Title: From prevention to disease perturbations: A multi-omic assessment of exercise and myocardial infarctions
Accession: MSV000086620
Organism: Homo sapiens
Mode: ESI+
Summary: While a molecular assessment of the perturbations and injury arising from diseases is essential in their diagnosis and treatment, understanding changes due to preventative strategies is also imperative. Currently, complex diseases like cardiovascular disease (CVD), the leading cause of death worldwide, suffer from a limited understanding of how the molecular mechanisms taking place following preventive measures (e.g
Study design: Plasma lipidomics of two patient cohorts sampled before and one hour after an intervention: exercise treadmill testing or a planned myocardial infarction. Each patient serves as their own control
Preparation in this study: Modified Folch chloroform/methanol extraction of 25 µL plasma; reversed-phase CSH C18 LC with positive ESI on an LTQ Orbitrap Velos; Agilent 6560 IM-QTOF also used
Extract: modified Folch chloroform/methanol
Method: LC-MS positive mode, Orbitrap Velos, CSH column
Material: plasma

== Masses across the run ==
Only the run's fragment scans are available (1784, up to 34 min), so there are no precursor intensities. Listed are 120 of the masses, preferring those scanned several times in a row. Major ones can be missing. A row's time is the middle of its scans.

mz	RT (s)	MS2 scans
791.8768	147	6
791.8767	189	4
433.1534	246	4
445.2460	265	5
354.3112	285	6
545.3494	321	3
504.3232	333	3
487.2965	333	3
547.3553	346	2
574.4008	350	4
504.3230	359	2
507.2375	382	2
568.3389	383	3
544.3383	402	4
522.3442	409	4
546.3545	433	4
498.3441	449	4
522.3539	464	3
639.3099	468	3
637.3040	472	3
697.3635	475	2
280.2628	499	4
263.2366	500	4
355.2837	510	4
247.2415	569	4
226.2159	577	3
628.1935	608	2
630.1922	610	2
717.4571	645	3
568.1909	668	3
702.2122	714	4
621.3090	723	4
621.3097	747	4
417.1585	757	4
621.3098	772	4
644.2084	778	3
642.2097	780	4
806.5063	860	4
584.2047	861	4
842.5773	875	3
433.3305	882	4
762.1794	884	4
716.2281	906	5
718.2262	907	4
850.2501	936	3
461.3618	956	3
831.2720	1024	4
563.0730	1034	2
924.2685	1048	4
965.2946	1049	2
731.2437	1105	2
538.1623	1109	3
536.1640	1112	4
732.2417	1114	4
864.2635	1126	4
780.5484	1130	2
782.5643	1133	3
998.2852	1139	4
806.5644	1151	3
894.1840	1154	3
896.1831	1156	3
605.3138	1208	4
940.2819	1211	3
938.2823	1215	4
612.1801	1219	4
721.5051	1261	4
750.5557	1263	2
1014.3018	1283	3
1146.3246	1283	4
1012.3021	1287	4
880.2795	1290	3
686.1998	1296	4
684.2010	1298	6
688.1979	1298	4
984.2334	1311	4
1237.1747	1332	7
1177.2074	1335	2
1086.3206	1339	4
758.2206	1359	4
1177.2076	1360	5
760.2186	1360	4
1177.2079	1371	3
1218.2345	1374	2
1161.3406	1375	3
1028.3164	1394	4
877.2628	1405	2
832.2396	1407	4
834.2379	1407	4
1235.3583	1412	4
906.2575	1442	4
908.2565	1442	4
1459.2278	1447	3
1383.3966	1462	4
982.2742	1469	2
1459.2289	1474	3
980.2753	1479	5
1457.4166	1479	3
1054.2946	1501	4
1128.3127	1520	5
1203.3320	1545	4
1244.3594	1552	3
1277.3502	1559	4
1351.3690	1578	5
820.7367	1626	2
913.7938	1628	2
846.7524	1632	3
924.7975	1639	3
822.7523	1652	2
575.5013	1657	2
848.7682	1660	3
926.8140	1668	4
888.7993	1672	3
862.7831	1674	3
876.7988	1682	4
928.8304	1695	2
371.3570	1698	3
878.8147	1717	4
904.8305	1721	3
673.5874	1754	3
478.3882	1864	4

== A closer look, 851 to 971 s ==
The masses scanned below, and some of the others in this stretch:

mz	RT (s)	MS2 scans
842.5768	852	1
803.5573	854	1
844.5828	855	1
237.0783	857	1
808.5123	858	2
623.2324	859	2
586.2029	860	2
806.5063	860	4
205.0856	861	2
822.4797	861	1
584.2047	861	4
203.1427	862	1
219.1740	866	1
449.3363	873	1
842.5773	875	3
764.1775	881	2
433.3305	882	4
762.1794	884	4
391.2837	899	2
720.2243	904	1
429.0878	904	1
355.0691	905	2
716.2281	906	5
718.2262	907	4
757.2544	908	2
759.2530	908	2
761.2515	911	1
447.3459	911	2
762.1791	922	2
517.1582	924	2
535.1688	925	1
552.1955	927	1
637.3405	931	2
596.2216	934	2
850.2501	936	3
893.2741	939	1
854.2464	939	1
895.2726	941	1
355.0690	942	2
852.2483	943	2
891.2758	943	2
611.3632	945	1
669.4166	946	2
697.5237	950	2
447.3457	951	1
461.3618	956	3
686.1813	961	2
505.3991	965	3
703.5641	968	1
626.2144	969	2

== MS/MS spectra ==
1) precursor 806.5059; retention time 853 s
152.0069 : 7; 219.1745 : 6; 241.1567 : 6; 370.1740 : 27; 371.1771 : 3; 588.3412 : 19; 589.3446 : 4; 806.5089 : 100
[M+Na]+ of C48H69N3O6; a weak lead is CC(C)Cc1cc(Cn2c(=O)n(Cc3cc(CC(C)C)c(O)c(C(C)(C)C)c3)c(=O)n(Cc3cc(CC(C)C)c(O)c(C(C)(C)C)c3)c2=O)cc(C(C)(C)C)c1O or something close to it. Estimated probability 0.51. Class: Benzene and substituted derivatives.
Peak assignments:
  m/z 152.0069 C3H3N3NaO3+
  m/z 219.1745 C15H23O+
  m/z 241.1567 C15H22NaO+
  m/z 370.1740 C18H25N3NaO4+
  m/z 806.5089 C48H69N3NaO6+ precursor

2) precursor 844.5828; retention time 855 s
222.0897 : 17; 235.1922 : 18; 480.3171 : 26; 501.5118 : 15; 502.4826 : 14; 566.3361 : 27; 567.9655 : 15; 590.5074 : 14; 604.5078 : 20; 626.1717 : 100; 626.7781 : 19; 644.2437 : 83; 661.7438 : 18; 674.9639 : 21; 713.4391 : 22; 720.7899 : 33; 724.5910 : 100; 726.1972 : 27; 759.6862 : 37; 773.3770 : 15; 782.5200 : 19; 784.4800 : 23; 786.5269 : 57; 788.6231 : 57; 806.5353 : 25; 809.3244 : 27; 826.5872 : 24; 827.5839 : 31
Tentative composition C49H83NO8P+. A better scan would help confirm this.

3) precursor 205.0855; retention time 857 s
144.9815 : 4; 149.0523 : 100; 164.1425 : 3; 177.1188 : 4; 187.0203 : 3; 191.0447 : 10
Tentative composition C12H13O3+. A better scan would help confirm this. Some main peaks are unassigned, so the spectrum may be mixed.

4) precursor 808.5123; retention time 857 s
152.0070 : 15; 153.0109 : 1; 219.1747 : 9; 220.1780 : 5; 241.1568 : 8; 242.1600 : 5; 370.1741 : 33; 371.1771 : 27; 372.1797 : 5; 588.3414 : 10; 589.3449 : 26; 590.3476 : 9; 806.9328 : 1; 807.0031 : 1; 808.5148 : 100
Tentative composition C48H69N3NaO6+. What was isolated is the M+2 isotope of that ion. Estimated probability 0.64.

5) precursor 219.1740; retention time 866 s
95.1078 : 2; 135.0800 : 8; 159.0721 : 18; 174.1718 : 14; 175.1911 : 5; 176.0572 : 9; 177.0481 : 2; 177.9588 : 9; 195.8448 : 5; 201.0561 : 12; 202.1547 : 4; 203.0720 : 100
Tentative composition C15H23O+. A better scan would help confirm this. Some main peaks are unassigned, so the spectrum may be mixed.

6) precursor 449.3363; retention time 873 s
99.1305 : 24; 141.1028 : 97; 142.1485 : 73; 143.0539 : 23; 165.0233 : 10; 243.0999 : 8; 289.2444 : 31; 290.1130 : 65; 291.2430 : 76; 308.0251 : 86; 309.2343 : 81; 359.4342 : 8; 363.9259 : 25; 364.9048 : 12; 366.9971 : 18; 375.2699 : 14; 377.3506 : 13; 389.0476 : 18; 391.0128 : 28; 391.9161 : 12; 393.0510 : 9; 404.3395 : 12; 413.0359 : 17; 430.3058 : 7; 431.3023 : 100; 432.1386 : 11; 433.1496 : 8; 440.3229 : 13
Tentative composition C26H45N2O4+. Some main peaks are unassigned, so the spectrum may be mixed.

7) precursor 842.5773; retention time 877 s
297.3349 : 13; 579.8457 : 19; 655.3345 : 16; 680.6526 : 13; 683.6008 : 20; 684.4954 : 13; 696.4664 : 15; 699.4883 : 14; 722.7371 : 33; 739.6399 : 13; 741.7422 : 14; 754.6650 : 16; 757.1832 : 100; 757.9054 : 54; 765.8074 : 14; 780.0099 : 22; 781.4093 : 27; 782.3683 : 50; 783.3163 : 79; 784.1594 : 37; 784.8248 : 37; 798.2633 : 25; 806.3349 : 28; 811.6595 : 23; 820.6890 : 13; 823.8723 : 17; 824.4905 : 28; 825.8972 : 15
Tentative composition C50H76N5O6+. Another ion of the same compound would help confirm this.

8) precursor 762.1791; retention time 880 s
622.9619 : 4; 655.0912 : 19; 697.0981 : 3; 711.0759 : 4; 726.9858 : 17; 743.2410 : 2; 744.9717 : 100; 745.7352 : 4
Likely siloxane background ion. A better scan would help confirm this. Estimated probability 0.93.

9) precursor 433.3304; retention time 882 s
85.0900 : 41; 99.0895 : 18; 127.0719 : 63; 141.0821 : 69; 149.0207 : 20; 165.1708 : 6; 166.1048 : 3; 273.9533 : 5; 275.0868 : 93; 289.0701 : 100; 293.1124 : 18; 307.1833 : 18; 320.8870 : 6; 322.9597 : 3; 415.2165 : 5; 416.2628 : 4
Tentative composition C27H45O4+. A better scan would help confirm this. Some main peaks are unassigned, so the spectrum may be mixed.

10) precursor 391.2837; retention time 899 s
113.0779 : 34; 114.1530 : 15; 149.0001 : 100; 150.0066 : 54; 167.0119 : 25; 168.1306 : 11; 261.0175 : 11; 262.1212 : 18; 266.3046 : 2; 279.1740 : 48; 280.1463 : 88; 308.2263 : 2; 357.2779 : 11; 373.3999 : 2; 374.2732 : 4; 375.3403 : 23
The ion is C24H39O4+. A better scan would help confirm this. Some main peaks are unassigned, so the spectrum may be mixed.

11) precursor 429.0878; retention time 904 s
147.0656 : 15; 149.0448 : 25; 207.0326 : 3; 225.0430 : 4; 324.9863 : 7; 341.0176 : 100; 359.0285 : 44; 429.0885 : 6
Likely siloxane background ion. Estimated probability 0.95.

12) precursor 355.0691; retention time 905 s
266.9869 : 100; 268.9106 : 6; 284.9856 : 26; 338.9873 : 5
Likely inorganic or metal-containing ion. Estimated probability 0.65.

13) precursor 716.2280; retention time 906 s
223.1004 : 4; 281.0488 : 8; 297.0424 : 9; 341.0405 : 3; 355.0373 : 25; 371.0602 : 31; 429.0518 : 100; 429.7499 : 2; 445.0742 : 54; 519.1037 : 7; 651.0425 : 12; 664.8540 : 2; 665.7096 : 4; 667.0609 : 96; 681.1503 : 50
Likely siloxane background ion. A better scan would help confirm this. Estimated probability 0.93.

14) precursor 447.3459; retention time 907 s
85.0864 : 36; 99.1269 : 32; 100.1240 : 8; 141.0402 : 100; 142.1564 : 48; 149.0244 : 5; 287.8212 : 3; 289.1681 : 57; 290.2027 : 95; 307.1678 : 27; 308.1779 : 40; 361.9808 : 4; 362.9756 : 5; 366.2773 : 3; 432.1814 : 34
Tentative composition C28H47O4+. A better scan would help confirm this. Some main peaks are unassigned, so the spectrum may be mixed.

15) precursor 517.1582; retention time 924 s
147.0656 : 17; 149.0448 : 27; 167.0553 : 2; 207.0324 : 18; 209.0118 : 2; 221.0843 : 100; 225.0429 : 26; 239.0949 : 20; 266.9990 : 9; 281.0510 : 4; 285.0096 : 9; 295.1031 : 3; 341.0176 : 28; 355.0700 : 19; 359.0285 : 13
Likely siloxane background ion. Estimated probability 0.95.

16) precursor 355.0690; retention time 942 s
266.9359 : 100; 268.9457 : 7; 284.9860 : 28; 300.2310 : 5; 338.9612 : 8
Likely inorganic or metal-containing ion. Estimated probability 0.65.

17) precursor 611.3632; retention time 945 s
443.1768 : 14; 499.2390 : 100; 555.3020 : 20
Tentative composition C40H52O3P+. Estimated probability 0.66. Class: Benzene and substituted derivatives.
Peak assignments:
  m/z 443.1768 C28H28O3P+
  m/z 499.2390 C32H36O3P+
  m/z 555.3020 C36H44O3P+ (C4H8 lost)
Possible structures for C40H51O3P [M+H]+ (probability):
  CC(C)(C)c1ccc(OP(Oc2ccc(-c3ccccc3)cc2)Oc2ccc(C(C)(C)C)cc2C(C)(C)C)c(C(C)(C)C)c1 (in silico): 0.10
  none of these: 0.90

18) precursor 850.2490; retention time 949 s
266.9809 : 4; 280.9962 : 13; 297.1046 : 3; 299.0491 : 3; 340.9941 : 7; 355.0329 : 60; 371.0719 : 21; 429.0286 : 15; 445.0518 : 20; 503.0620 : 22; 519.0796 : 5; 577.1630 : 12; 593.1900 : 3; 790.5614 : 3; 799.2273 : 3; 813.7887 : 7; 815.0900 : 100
Likely siloxane background ion. A better scan would help confirm this. Estimated probability 0.93.

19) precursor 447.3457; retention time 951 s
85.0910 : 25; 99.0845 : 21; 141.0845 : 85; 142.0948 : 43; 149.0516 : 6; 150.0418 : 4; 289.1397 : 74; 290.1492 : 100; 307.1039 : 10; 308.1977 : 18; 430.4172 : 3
Tentative composition C28H47O4+. A better scan would help confirm this. Some main peaks are unassigned, so the spectrum may be mixed.

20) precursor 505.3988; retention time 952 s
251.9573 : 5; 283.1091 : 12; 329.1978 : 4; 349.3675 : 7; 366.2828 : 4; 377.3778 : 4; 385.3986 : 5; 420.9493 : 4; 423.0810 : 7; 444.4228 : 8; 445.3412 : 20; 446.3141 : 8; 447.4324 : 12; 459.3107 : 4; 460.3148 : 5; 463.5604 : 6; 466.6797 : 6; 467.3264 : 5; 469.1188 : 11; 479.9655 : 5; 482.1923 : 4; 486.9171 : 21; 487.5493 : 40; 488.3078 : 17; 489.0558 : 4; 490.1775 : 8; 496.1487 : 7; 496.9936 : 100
Likely siloxane background ion. A better scan would help confirm this. Estimated probability 0.93.

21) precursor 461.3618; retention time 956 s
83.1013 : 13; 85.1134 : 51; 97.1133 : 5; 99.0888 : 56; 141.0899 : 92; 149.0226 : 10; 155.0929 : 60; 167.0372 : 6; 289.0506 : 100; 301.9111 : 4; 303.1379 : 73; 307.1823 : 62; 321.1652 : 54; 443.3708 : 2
The ion is C29H49O4+. A better scan would help confirm this. Some main peaks are unassigned, so the spectrum may be mixed.

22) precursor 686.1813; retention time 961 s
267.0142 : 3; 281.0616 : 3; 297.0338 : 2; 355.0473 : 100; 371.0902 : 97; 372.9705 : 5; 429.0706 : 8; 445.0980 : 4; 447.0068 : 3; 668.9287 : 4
Likely siloxane background ion. A better scan would help confirm this. Estimated probability 0.93.

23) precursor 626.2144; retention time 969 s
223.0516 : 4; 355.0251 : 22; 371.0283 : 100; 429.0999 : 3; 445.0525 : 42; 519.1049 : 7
Likely siloxane background ion. A better scan would help confirm this. Estimated probability 0.93.

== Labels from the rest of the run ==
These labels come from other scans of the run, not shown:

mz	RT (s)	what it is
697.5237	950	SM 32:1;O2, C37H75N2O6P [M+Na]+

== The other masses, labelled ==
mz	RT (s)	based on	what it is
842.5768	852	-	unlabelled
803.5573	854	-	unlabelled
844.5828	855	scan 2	tentatively C49H83NO8P+
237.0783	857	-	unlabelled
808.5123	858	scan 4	perhaps an isotope peak of C48H69N3NaO6+
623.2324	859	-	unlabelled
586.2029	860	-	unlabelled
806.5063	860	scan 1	tentatively CC(C)Cc1cc(Cn2c(=O)n(Cc3cc(CC(C)C)c(O)c(C(C)(C)C)c3)c(=O)n(Cc3cc(CC(C)C)c(O)c(C(C)(C)C)c3)c2=O)cc(C(C)(C)C)c1O or an isomer, C48H69N3O6 [M+Na]+, usually a lab contaminant
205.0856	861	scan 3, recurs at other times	tentatively C12H13O3+ (the spectrum may be mixed) (perhaps background, or a peak's tail)
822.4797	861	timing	probably [M+K]+ of the molecule that gives 806.5063 (C48H69N3O6), usually a lab contaminant
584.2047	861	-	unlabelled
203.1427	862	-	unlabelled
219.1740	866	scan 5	tentatively C15H23O+ (the spectrum may be mixed)
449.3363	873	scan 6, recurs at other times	tentatively C26H45N2O4+ (the spectrum may be mixed) (perhaps background, or a peak's tail)
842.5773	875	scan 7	tentatively C50H76N5O6+
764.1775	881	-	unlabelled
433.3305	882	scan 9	tentatively C27H45O4+ (the spectrum may be mixed)
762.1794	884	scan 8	probably a siloxane background ion
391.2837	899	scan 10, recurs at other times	probably C24H39O4+ (the spectrum may be mixed) (perhaps background, or a peak's tail)
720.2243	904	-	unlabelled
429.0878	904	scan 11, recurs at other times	probably a siloxane background ion (perhaps background, or a peak's tail)
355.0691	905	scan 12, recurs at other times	probably an inorganic or metal-containing ion (perhaps background, or a peak's tail)
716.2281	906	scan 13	probably a siloxane background ion
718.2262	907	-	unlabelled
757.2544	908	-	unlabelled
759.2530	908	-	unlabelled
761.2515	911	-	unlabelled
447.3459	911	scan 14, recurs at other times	tentatively C28H47O4+ (the spectrum may be mixed) (perhaps background, or a peak's tail)
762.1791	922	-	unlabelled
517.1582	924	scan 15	probably a siloxane background ion
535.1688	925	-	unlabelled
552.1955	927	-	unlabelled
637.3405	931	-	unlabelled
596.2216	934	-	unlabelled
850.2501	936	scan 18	probably a siloxane background ion
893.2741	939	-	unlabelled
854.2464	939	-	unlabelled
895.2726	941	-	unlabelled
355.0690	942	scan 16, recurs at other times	probably an inorganic or metal-containing ion (perhaps background, or a peak's tail)
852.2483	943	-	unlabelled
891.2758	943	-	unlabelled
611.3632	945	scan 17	tentatively C40H52O3P+
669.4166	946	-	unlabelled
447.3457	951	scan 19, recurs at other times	tentatively C28H47O4+ (the spectrum may be mixed) (perhaps background, or a peak's tail)
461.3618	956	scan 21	probably C29H49O4+ (the spectrum may be mixed)
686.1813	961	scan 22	probably a siloxane background ion
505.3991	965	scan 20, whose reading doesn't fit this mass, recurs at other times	unlabelled (perhaps background, or a peak's tail)
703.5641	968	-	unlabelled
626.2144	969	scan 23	probably a siloxane background ion

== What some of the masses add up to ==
- At 860 s, 2 masses probably come from one molecule, tentatively CC(C)Cc1cc(Cn2c(=O)n(Cc3cc(CC(C)C)c(O)c(C(C)(C)C)c3)c(=O)n(Cc3cc(CC(C)C)c(O)c(C(C)(C)C)c3)c2=O)cc(C(C)(C)C)c1O or an isomer (C48H69N3O6), usually a lab contaminant: 806.5063 [M+Na]+ and 822.4797 [M+K]+.